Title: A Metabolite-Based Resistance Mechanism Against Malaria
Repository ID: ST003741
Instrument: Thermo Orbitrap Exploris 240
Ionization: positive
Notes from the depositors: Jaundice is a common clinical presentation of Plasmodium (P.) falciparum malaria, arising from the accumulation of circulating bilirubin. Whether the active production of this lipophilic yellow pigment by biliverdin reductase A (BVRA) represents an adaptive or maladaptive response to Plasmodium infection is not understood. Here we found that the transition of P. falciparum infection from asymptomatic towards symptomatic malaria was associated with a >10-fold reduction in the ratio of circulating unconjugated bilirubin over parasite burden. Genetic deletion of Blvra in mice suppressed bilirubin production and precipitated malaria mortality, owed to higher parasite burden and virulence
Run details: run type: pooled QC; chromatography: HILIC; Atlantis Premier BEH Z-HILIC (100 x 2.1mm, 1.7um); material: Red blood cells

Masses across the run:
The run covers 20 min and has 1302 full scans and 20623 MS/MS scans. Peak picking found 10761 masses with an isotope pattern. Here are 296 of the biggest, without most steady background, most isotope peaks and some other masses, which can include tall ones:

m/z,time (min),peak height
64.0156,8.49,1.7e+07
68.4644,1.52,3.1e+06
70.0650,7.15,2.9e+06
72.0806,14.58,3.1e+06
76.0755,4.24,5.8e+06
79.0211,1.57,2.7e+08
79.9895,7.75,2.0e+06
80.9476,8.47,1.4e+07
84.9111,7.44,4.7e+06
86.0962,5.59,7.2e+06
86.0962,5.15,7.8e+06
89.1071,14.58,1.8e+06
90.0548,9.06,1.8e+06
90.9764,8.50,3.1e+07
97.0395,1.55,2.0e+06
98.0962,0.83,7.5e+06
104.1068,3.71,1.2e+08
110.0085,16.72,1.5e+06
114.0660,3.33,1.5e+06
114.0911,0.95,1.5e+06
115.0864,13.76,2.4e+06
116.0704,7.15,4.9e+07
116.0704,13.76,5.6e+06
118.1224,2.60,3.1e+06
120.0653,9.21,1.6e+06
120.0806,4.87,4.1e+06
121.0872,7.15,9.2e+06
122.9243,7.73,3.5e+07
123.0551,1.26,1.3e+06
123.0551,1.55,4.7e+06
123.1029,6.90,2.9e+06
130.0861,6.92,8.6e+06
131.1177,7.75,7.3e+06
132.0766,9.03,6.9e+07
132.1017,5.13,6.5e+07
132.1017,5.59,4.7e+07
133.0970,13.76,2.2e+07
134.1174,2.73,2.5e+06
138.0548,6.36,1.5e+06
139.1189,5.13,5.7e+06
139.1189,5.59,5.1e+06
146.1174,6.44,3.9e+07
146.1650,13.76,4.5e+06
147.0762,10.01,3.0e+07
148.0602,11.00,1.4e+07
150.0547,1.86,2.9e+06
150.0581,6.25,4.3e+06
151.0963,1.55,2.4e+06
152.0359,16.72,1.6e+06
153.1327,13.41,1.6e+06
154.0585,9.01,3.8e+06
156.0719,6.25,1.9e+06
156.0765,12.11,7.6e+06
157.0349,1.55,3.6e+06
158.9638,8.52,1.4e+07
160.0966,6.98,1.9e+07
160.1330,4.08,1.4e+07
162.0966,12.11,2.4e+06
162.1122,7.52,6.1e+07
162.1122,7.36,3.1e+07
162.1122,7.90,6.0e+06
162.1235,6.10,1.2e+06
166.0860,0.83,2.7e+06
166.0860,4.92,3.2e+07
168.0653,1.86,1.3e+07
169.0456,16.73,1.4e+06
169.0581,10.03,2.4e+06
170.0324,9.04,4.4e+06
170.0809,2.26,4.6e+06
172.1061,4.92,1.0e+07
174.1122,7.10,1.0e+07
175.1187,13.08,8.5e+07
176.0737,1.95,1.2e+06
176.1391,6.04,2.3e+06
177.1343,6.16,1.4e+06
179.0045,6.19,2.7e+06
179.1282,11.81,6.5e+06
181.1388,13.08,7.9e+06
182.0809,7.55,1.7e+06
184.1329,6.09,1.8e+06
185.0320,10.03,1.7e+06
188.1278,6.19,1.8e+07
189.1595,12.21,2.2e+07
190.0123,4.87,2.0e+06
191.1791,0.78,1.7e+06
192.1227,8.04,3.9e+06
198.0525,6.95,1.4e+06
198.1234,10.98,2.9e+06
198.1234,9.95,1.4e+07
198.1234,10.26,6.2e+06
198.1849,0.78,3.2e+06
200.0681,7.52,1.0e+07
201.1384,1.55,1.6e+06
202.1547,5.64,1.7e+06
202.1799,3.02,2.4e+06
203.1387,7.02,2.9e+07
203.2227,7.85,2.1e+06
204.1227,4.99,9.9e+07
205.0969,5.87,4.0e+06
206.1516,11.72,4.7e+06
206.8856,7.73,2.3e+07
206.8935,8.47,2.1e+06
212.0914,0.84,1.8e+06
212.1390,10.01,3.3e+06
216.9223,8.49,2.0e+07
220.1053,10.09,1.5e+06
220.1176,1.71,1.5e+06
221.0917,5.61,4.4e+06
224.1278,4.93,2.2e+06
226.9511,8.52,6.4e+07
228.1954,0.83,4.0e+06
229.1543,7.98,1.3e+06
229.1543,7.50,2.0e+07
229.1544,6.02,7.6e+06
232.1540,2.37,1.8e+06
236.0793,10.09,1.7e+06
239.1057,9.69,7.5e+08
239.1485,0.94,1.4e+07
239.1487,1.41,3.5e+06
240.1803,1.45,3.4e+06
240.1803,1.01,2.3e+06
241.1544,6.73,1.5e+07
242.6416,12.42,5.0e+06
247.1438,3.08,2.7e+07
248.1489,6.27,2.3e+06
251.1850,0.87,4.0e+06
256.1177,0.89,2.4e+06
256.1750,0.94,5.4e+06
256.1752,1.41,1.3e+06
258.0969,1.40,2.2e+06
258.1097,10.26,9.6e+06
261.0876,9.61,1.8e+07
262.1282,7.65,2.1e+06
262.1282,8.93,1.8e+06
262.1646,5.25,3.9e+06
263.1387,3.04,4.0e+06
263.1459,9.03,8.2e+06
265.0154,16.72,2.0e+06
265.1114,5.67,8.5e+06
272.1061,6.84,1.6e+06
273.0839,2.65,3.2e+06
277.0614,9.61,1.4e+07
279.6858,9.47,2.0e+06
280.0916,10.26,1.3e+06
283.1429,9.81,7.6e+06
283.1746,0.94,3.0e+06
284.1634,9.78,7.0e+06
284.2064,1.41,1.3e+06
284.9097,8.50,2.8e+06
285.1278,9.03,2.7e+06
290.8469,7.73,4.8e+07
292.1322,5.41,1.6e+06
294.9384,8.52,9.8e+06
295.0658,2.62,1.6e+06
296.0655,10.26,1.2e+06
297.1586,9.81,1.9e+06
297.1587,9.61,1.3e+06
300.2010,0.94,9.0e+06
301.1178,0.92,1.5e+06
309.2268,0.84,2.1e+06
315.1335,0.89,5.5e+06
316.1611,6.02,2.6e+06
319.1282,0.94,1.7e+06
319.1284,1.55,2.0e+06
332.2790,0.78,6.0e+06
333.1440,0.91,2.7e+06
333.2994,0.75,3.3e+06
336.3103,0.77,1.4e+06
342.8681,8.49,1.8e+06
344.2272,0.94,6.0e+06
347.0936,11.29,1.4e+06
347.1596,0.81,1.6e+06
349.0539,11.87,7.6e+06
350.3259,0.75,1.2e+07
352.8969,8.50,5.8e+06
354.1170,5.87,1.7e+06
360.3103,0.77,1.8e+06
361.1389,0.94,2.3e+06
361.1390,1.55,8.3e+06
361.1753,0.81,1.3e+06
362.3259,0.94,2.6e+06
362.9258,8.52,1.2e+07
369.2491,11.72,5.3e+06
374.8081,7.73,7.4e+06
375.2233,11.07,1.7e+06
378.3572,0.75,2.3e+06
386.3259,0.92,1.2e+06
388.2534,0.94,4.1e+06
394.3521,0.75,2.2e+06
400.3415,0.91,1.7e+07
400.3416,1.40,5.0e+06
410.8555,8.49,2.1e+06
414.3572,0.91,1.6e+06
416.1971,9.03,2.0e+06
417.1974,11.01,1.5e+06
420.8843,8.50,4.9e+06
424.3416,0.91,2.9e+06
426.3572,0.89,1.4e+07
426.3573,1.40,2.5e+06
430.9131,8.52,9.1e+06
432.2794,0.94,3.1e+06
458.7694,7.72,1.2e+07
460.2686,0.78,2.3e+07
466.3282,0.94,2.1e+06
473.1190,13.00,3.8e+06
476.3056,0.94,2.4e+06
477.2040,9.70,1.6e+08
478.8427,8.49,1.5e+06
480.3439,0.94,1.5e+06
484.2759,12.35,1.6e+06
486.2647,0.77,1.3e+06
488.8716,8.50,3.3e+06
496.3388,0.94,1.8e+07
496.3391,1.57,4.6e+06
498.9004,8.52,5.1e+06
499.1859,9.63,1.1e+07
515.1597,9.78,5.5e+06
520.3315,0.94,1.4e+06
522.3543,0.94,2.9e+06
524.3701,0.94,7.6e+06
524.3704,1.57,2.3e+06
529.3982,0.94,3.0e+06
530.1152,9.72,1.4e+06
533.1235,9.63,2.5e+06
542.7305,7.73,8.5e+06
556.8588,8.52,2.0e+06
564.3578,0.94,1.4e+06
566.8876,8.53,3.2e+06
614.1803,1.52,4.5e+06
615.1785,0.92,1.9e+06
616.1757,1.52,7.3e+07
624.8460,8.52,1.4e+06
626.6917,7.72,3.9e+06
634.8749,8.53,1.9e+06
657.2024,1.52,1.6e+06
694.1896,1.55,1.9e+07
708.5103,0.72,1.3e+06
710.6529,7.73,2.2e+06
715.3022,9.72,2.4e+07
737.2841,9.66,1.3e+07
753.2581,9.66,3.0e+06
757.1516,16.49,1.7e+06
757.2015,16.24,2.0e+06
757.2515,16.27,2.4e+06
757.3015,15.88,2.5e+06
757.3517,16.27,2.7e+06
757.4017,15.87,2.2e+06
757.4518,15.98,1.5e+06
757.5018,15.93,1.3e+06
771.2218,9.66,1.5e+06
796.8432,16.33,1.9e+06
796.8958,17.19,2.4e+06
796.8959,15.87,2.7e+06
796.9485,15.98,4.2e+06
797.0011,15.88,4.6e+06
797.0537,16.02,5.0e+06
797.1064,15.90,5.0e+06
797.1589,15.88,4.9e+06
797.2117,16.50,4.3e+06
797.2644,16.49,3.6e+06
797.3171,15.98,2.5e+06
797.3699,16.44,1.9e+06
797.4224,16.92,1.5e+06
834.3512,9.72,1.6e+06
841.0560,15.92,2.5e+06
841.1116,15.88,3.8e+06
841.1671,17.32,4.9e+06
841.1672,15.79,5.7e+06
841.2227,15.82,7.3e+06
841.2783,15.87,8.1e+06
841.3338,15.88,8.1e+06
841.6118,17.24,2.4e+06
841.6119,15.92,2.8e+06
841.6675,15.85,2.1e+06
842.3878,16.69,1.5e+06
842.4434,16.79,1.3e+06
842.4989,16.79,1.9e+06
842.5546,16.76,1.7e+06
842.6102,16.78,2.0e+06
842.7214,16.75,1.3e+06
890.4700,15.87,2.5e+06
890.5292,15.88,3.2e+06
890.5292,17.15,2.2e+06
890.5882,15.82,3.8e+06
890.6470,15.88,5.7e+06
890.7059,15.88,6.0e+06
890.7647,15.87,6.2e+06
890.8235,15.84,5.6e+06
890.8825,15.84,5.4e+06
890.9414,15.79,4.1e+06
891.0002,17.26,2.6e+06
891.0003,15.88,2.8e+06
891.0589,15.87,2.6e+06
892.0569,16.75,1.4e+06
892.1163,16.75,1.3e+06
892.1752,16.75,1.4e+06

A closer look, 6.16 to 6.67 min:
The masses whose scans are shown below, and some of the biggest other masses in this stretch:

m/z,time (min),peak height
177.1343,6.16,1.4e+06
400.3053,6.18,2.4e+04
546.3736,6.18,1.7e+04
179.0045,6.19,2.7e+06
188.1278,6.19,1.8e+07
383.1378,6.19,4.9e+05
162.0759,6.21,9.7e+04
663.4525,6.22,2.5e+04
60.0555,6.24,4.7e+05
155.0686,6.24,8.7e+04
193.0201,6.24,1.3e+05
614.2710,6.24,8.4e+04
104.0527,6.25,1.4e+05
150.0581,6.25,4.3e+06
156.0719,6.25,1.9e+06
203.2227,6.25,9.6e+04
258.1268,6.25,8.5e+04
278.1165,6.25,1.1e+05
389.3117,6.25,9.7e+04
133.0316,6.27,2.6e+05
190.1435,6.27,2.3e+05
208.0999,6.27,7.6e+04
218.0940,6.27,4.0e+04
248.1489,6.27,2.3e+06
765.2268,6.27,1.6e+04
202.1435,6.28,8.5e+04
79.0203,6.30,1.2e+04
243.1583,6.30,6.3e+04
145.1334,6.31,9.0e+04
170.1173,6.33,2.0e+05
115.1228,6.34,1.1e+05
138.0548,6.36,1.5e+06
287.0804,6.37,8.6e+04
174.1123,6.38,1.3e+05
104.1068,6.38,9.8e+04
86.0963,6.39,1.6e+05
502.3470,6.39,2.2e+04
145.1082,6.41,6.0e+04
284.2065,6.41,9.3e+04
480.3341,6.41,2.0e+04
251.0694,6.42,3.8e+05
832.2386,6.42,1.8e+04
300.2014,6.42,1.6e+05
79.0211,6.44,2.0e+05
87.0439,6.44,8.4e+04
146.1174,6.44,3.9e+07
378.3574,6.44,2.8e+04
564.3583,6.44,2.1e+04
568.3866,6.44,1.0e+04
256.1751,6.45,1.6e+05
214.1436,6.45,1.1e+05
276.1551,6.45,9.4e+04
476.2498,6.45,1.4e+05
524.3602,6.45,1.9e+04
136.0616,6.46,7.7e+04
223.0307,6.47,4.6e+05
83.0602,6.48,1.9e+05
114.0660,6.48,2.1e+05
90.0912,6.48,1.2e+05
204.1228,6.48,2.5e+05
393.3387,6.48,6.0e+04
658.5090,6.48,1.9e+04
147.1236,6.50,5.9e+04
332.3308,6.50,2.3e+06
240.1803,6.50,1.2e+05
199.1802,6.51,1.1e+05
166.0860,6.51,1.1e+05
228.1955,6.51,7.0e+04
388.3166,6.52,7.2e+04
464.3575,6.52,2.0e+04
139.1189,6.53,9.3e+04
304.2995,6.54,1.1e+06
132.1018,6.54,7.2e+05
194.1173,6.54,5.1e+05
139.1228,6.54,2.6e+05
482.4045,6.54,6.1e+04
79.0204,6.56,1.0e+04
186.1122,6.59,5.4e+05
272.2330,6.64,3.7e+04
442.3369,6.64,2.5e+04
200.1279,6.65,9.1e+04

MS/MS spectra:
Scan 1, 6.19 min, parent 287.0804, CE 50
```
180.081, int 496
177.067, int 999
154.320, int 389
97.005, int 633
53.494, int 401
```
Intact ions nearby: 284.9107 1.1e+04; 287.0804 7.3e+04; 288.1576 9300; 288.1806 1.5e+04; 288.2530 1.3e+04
C9H21O6P2+; most likely C9H20O6P2 as [M+H]+. No structure assigned. This scan alone may not settle the call.
Annotated peaks:
177.067: C7H14O3P+
97.005: CH6O3P+
Possible structures for C9H20O6P2 [M+H]+ (probability):
CCC1(COP(C)(=O)OC)COP(C)(=O)OC1, p=38%
none of these, p=62%

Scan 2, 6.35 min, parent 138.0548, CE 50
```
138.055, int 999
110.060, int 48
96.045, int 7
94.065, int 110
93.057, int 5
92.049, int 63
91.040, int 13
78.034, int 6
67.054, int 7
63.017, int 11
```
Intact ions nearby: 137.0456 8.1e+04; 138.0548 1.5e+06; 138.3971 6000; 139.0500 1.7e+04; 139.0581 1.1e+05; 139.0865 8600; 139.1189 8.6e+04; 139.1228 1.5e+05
The ion is C7H8NO2+.
Annotated peaks:
138.055: C7H8NO2+ (precursor)
110.060: C6H8NO+ (loss of CO)
96.045: C5H6NO+ (loss of C2H2O)
94.065: C6H8N+ (loss of CO2)
92.049: C6H6N+ (loss of CH2O2)
78.034: C5H4N+ (loss of C2H4O2)
67.054: C5H7+ (loss of C2HNO2)

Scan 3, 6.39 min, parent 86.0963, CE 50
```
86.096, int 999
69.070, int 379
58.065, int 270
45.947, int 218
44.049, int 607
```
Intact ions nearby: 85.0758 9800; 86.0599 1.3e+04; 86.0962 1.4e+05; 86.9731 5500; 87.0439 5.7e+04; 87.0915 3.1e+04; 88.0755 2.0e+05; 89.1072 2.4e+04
The ion is C5H12N+. May be an in-source fragment.
Annotated peaks:
86.096: C5H12N+ (precursor)
69.070: C5H9+ (loss of NH3)
58.065: C3H8N+ (loss of C2H4)
44.049: C2H6N+ (loss of C3H6)

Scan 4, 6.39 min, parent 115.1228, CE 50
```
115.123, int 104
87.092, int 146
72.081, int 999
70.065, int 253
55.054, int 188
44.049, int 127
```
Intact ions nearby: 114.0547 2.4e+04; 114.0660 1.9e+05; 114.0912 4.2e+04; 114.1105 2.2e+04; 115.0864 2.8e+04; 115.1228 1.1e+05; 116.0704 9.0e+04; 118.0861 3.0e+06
C6H15N2+; most likely C6H14N2 as [M+H]+. No structure assigned.
Annotated peaks:
115.123: C6H15N2+ (precursor)
87.092: C4H11N2+ (loss of C2H4)
72.081: C4H10N+ (loss of C2H5N)
70.065: C4H8N+ (loss of C2H7N)
55.054: C4H7+ (loss of C2H8N2)
44.049: C2H6N+ (loss of C4H9N)
Possible structures for C6H14N2 [M+H]+ (probability):
2,4,5-trimethylimidazolidine, CC1NC(C)C(C)N1, p=5%
2-methyl-1,3-diazepane, CC1NCCCCN1, p=4%
N'-ethenylbutane-1,4-diamine, C=CNCCCCN, p=4%
2-(aziridin-1-yl)-2-methylpropan-1-amine, CC(C)(CN)N1CC1, p=3%
none of these, p=84%

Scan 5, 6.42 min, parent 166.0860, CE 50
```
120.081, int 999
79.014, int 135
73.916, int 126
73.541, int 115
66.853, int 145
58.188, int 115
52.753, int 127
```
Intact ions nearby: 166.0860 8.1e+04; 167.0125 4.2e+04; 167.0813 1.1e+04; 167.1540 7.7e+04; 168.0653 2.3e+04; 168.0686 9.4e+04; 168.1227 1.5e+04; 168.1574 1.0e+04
C9H12NO2+; most likely C9H11NO2 as [M+H]+. No structure assigned.
Annotated peaks:
120.081: C8H10N+ (loss of CH2O2)
Possible structures for C9H11NO2 [M+H]+ (probability):
Phenylalanine, NC(Cc1ccccc1)C(=O)O, p=14%
none of these, p=86%

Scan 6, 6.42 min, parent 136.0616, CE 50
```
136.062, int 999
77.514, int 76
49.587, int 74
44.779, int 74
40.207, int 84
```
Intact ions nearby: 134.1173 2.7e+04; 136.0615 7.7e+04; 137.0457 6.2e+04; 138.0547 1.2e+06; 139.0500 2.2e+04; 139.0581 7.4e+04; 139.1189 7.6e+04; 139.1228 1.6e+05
The ion is C5H6N5+. This scan alone may not settle the call.

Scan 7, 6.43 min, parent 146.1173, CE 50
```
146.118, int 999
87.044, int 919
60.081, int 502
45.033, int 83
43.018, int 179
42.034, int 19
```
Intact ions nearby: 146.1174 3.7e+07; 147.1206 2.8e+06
The ion is C7H16NO2+.
Annotated peaks:
146.118: C7H16NO2+ (precursor)
87.044: C4H7O2+ (loss of C3H9N)
60.081: C3H10N+ (loss of C4H6O2)
45.033: C2H5O+
43.018: C2H3O+

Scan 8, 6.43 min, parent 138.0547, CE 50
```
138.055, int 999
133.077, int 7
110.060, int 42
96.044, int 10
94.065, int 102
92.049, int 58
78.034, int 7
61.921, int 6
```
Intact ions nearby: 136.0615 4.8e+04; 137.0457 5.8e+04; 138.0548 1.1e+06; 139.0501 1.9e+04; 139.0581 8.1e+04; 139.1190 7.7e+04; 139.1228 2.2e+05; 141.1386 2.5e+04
The ion is C7H8NO2+.
Annotated peaks:
138.055: C7H8NO2+ (precursor)
110.060: C6H8NO+ (loss of CO)
96.044: C5H6NO+ (loss of C2H2O)
94.065: C6H8N+ (loss of CO2)
92.049: C6H6N+ (loss of CH2O2)
78.034: C5H4N+ (loss of C2H4O2)

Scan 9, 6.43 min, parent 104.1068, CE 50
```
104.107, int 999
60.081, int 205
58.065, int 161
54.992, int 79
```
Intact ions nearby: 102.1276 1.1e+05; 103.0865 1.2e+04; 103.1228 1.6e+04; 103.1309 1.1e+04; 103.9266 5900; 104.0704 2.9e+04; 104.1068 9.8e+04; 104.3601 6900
The ion is C5H14NO+.
Annotated peaks:
104.107: C5H14NO+ (precursor)
60.081: C3H10N+ (loss of C2H4O)
58.065: C3H8N+ (loss of C2H6O)

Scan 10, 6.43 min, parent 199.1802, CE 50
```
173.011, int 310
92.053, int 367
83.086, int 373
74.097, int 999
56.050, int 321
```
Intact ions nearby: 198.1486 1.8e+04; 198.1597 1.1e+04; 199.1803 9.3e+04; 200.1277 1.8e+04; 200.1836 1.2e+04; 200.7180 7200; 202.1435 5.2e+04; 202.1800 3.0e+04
The ion is C11H23N2O+.
Annotated peaks:
83.086: C6H11+
74.097: C4H12N+
56.050: C3H6N+
Possible structures for C11H22N2O [M+H]+ (probability):
1-butyl-3-cyclohexylurea, CCCCNC(=O)NC1CCCCC1, p=16%
1-cyclohexyl-3-(2-methylpropyl)urea, CC(C)CNC(=O)NC1CCCCC1, p=6%
1-butyl-3-(1-methylcyclopentyl)urea, CCCCNC(=O)NC1(C)CCCC1, p=4%
3-cyclohexyl-1,1-diethylurea, CCN(CC)C(=O)NC1CCCCC1, p=3%
none of these, p=71%

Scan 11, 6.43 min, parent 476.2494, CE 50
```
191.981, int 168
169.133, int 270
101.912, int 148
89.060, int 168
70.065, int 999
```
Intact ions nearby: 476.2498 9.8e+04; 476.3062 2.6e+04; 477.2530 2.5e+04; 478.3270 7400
The ion is C23H34N5O6+. This scan alone may not settle the call.
Annotated peaks:
169.133: C9H17N2O+
70.065: C4H8N+

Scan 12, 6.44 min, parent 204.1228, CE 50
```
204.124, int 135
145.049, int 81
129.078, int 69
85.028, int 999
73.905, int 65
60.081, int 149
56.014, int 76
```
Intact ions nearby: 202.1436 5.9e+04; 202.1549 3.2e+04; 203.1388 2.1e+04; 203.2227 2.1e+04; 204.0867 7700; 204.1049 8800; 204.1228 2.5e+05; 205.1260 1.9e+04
The ion is C9H18NO4+. Class: Carboxylic acids and derivatives.
Annotated peaks:
204.124: C9H18NO4+ (precursor)
145.049: C6H9O4+ (loss of C3H9N)
85.028: C4H5O2+
60.081: C3H10N+

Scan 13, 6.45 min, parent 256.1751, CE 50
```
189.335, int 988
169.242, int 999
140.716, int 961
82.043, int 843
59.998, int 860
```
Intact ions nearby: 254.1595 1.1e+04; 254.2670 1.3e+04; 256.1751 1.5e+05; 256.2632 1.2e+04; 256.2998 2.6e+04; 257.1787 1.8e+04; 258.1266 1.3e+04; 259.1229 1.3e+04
The ion is C10H26NO6+. This ion alone may not settle the call. Much of the strong signal is not assigned to this ion.

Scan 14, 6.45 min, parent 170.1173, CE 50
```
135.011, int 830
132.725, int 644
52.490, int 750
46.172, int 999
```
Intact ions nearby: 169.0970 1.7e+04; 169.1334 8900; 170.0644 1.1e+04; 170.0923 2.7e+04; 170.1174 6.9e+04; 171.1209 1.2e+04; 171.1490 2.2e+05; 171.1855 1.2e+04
Ion formula probably C9H16NO2+. This scan alone may not settle the call. Much of the strong signal is not assigned to this ion.

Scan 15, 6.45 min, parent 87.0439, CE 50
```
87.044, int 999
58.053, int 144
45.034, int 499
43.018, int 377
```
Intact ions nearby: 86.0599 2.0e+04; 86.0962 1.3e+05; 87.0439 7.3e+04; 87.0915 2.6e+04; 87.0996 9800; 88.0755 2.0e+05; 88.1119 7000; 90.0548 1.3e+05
Comes out with scan 7, which has this ion among its fragments, so it may be a piece formed before the scan. Going by this scan only: C4H7O2+; most likely C4H6O2 as [M+H]+. No structure assigned.
Annotated peaks:
87.044: C4H7O2+ (precursor)
45.034: C2H5O+ (loss of C2H2O)
43.018: C2H3O+ (loss of C2H4O)
Possible structures for C4H6O2 [M+H]+ (probability):
Methyl acrylate, C=CC(=O)OC, p=12%
none of these, p=88%

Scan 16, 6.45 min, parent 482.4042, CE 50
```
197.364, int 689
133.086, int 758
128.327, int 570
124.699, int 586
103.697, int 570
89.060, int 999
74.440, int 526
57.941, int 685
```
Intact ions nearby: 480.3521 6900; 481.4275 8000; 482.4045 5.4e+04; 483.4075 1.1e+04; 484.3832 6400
Ion formula probably C25H56NO7+. This scan alone may not settle the call. Much of the strong signal is not assigned to this ion.

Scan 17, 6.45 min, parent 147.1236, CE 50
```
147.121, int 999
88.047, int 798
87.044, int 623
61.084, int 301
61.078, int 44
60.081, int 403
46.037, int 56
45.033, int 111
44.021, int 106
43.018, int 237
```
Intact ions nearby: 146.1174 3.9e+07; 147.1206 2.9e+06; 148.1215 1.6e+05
By mass alone: 60.081 C3H10N+. No formula scored well. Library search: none.

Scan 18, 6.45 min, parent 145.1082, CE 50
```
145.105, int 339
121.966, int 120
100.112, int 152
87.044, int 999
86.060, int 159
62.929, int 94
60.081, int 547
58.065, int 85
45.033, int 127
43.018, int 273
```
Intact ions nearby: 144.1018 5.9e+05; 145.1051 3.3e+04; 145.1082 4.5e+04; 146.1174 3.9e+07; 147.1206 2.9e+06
By mass alone: 100.112 C6H14N+, 87.044 C4H7O2+, 86.060 C4H8NO+, 60.081 C3H10N+, 58.065 C3H8N+. No formula scored well. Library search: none. The spectrum may be mixed.

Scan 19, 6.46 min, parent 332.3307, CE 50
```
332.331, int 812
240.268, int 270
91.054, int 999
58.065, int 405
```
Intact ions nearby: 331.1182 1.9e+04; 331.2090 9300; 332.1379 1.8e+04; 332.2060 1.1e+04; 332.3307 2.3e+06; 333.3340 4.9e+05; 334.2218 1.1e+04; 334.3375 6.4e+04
The ion is C23H42N+. Class: Benzene and substituted derivatives.
Annotated peaks:
332.331: C23H42N+ (precursor)
240.268: C16H34N+ (loss of C7H8)
91.054: C7H7+
58.065: C3H8N+

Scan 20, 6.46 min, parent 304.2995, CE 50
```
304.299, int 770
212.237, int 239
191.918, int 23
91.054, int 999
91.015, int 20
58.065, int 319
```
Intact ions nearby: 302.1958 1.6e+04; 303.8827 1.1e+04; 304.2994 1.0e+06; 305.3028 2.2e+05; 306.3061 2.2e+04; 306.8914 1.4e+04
The ion is C21H38N+.
Annotated peaks:
304.299: C21H38N+ (precursor)
212.237: C14H30N+ (loss of C7H8)
91.054: C7H7+
58.065: C3H8N+

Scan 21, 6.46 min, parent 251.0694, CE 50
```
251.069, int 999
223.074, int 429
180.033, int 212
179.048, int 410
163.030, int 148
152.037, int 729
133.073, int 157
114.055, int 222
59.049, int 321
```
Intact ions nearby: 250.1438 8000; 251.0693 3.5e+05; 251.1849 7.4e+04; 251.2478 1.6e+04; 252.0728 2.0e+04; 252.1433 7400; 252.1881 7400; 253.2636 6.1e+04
The ion is C8H15N2O5S+.
Annotated peaks:
251.069: C8H15N2O5S+ (precursor)
223.074: C7H15N2O4S+ (loss of CO)
180.033: C5H10NO4S+ (loss of C3H5NO)
179.048: C5H11N2O3S+ (loss of C3H4O2)
152.037: C4H10NO3S+ (loss of C4H5NO2)
114.055: C5H8NO2+
59.049: C3H7O+

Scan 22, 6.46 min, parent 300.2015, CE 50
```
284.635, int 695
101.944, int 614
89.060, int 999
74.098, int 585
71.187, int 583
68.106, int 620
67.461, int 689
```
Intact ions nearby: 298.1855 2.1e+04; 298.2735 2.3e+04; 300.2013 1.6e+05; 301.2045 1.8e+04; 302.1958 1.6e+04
Ion formula probably C12H30NO7+. This ion alone may not settle the call. Much of the strong signal is not assigned to this ion.

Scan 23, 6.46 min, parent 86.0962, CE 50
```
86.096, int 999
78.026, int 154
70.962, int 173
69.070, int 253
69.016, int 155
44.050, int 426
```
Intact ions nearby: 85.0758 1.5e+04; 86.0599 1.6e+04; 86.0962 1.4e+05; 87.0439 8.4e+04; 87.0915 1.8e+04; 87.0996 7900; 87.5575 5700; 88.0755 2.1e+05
The ion is C5H12N+. May be an in-source fragment.
Annotated peaks:
86.096: C5H12N+ (precursor)
69.070: C5H9+ (loss of NH3)
44.050: C2H6N+ (loss of C3H6)

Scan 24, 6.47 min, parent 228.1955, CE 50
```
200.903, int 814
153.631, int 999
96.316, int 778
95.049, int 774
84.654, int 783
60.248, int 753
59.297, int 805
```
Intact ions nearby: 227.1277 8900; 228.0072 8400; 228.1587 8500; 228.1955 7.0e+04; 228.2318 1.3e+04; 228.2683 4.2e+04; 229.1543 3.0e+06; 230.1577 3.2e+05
The ion is C13H26NO2+. This scan alone may not settle the call. Much of the strong signal is not assigned to this ion. The spectrum may be mixed.

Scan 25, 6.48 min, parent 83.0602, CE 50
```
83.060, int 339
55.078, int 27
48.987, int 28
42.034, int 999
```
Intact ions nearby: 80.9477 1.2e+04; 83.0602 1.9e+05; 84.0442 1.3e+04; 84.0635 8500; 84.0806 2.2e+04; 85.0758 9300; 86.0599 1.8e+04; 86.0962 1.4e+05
The ion is C4H7N2+.
Annotated peaks:
83.060: C4H7N2+ (precursor)
42.034: C2H4N+ (loss of C2H3N)

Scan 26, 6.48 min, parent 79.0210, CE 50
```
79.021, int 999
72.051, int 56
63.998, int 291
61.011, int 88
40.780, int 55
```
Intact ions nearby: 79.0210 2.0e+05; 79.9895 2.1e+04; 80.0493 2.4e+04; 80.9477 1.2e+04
Tentatively Dimethyl sulfoxide, C[S+](C)[O-] or a related isomer (C2H6OS, [M+H]+).
Annotated peaks:
79.021: C2H7OS+ (precursor)
61.011: C2H5S+ (loss of H2O)
Possible structures for C2H6OS [M+H]+ (probability):
Dimethyl sulfoxide, C[S+](C)[O-], p=43%
2-Mercaptoethanol, OCCS, p=8%
1-sulfanylethanol, CC(O)S, p=5%
none of these, p=44%

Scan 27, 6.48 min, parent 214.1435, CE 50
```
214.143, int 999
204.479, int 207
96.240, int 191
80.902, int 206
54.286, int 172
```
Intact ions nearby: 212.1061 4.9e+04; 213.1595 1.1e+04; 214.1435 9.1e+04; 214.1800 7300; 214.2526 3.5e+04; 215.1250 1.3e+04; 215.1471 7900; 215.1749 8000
Ion formula probably C11H20NO3+. This scan alone may not settle the call.

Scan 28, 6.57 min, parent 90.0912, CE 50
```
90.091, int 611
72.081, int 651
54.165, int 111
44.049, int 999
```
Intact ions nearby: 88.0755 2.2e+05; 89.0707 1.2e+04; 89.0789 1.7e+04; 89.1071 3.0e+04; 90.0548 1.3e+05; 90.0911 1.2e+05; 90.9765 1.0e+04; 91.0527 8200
C4H12NO+; most likely C4H11NO as [M+H]+. No structure assigned. The spectrum may be mixed.
Annotated peaks:
90.091: C4H12NO+ (precursor)
72.081: C4H10N+ (loss of H2O)
44.049: C2H6N+ (loss of C2H6O)
Possible structures for C4H11NO [M+H]+ (probability):
Dimethylethanolamine, CN(C)CCO, p=33%
2-(ethylamino)ethanol, CCNCCO, p=27%
none of these, p=40%

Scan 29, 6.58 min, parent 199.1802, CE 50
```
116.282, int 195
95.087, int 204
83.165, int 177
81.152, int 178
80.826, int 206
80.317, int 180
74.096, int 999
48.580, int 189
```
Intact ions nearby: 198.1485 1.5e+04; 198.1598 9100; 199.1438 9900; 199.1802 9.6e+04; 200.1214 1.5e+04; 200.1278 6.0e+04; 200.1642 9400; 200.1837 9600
The ion is C11H23N2O+. This scan alone may not settle the call. Much of the strong signal is not assigned to this ion.

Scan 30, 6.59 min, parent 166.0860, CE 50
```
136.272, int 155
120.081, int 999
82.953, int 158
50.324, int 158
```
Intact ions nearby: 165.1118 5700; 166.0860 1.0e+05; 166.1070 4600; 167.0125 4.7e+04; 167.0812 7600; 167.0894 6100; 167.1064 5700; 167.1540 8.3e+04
C9H12NO2+; most likely C9H11NO2 as [M+H]+. No structure assigned. This scan alone may not settle the call.
Annotated peaks:
120.081: C8H10N+ (loss of CH2O2)
Possible structures for C9H11NO2 [M+H]+ (probability):
Phenylalanine, NC(Cc1ccccc1)C(=O)O, p=13%
none of these, p=87%

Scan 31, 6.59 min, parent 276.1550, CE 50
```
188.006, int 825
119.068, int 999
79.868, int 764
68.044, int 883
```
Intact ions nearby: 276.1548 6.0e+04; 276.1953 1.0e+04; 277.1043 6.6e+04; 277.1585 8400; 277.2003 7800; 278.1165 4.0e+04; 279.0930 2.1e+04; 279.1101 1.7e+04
The ion is C11H22N3O5+. This scan alone may not settle the call. Much of the strong signal is not assigned to this ion.

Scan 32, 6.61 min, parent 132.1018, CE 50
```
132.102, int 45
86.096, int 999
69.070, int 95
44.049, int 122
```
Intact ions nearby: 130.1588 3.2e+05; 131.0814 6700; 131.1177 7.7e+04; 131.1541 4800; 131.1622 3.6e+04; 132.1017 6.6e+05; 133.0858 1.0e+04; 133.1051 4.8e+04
Likely Leucine, CC(C)CC(N)C(=O)O or a close isomer (C6H13NO2, [M+H]+).
Annotated peaks:
132.102: C6H14NO2+ (precursor)
86.096: C5H12N+ (loss of CH2O2)
69.070: C5H9+ (loss of CH5NO2)
44.049: C2H6N+ (loss of C4H8O2)

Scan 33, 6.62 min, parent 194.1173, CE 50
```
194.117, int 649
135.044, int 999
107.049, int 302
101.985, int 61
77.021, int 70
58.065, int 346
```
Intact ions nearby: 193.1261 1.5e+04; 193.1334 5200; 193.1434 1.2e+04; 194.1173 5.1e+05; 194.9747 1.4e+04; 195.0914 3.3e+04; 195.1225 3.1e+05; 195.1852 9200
Precursor loses C3H9N to 135.044. By mass alone: 107.049 C7H7O+, 58.065 C3H8N+. No formula scored well. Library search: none.

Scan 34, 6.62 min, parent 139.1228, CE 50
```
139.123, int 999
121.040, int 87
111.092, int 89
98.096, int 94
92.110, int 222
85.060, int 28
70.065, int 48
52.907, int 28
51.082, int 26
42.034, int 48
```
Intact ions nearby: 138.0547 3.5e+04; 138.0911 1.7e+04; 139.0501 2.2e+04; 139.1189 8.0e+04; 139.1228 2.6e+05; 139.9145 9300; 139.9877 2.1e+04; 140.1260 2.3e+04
The ion is C8H15N2+.

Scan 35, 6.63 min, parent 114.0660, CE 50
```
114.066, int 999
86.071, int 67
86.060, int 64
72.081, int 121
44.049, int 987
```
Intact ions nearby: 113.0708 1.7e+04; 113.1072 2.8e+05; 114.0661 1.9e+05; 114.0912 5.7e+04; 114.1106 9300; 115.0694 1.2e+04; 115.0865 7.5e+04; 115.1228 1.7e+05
Likely Creatinine, CN1CC(=O)NC1=N (C4H7N3O, [M+H]+).
Annotated peaks:
114.066: C4H8N3O+ (precursor)
86.071: C3H8N3+ (loss of CO)
44.049: C2H6N+ (loss of C2H2N2O)
Possible structures for C4H7N3O [M+H]+ (probability):
Creatinine, CN1CC(=O)NC1=N, p=87%
none of these, p=13%

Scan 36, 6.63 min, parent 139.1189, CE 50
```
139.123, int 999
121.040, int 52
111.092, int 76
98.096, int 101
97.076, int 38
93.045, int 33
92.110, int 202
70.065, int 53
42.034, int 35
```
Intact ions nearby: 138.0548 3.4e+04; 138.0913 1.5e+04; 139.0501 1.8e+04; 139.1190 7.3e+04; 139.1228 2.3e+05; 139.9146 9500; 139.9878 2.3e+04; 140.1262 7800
No formula scored well. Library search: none. The spectrum may be mixed.

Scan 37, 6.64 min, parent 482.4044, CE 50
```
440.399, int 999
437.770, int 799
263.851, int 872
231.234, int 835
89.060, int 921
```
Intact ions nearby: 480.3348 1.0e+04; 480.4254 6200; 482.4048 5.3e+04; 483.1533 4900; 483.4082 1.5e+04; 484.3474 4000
Ion formula probably C25H56NO7+. This scan alone may not settle the call. Much of the strong signal is not assigned to this ion.

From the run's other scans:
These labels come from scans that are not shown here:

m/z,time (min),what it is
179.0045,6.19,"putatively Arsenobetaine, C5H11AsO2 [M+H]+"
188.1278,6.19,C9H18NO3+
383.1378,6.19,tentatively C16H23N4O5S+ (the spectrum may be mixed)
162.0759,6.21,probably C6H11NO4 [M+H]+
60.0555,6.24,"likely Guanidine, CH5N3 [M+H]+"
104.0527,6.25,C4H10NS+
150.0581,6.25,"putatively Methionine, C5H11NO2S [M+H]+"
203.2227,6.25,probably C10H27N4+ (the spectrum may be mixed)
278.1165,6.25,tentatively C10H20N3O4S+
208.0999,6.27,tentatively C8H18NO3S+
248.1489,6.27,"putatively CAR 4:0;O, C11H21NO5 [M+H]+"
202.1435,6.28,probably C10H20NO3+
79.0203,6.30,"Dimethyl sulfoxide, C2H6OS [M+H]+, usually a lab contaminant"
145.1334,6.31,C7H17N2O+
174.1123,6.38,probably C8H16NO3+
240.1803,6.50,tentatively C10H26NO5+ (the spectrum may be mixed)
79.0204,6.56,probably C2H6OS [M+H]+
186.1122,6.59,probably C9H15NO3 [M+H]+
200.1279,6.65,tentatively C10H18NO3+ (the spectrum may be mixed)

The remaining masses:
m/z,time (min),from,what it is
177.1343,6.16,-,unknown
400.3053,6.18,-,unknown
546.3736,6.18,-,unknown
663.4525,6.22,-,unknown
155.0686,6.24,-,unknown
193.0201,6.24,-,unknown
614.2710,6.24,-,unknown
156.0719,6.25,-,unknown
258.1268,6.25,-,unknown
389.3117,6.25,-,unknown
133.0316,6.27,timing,probably [M+H-NH3]+ of the molecule that gives 150.0581 (putatively Methionine)
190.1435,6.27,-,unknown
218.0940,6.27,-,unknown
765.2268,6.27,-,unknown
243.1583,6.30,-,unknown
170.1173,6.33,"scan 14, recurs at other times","tentatively C9H16NO2+ (the spectrum may be mixed) (perhaps background, or a peak's tail)"
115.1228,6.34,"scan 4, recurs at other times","probably C6H14N2 [M+H]+ (perhaps background, or a peak's tail)"
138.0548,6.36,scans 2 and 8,C7H8NO2+
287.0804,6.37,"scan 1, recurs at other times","probably C9H20O6P2 [M+H]+ (perhaps background, or a peak's tail)"
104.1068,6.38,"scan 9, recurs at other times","C5H14NO+ (perhaps background, or a peak's tail)"
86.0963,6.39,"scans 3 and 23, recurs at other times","C5H12N+ (perhaps background, or a peak's tail)"
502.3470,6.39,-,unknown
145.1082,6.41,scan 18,unknown
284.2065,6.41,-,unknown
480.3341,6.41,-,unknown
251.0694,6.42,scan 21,C8H15N2O5S+
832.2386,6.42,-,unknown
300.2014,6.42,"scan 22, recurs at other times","tentatively C12H30NO7+ (the spectrum may be mixed) (perhaps background, or a peak's tail)"
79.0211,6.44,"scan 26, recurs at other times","tentatively Dimethyl sulfoxide or an isomer, C2H6OS [M+H]+, usually a lab contaminant (perhaps background, or a peak's tail)"
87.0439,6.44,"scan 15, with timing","C4H7O2+, probably an in-source fragment of the molecule that gives 146.1174 (C7H16NO2+)"
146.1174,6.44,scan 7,C7H16NO2+
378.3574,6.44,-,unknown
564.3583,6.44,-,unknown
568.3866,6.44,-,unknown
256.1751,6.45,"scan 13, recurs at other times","probably C10H26NO6+ (the spectrum may be mixed) (perhaps background, or a peak's tail)"
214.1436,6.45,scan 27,tentatively C11H20NO3+
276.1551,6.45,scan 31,probably C11H22N3O5+ (the spectrum may be mixed)
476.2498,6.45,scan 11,probably C23H34N5O6+
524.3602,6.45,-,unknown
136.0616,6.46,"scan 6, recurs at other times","probably C5H6N5+ (perhaps background, or a peak's tail)"
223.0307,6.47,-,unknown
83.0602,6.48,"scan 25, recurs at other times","C4H7N2+ (perhaps background, or a peak's tail)"
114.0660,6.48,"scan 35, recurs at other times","likely Creatinine, C4H7N3O [M+H]+ (perhaps background, or a peak's tail)"
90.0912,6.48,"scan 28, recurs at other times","probably C4H11NO [M+H]+ (the spectrum may be mixed) (perhaps background, or a peak's tail)"
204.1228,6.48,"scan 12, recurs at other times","C9H18NO4+ (perhaps background, or a peak's tail)"
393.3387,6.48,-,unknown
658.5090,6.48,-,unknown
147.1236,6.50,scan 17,unknown
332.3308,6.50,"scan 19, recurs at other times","C23H42N+ (perhaps background, or a peak's tail)"
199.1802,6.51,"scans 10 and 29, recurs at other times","C11H23N2O+ (perhaps background, or a peak's tail)"
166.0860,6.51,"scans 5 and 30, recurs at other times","probably C9H11NO2 [M+H]+ (perhaps background, or a peak's tail)"
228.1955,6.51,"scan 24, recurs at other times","probably C13H26NO2+ (the spectrum may be mixed) (perhaps background, or a peak's tail)"
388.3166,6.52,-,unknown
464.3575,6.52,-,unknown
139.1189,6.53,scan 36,unknown
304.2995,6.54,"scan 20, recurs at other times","C21H38N+ (perhaps background, or a peak's tail)"
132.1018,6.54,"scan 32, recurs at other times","likely Leucine or an isomer, C6H13NO2 [M+H]+ (perhaps background, or a peak's tail)"
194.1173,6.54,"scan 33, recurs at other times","unknown (perhaps background, or a peak's tail)"
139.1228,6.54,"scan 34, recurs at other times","probably C8H15N2+ (perhaps background, or a peak's tail)"
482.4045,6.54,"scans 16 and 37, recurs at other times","tentatively C25H56NO7+ (the spectrum may be mixed) (perhaps background, or a peak's tail)"
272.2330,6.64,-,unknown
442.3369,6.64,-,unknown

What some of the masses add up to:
- At 6.25 min, 2 masses probably come from one molecule, putatively Methionine (C5H11NO2S): 150.0581 [M+H]+ and 133.0316 [M+H-NH3]+.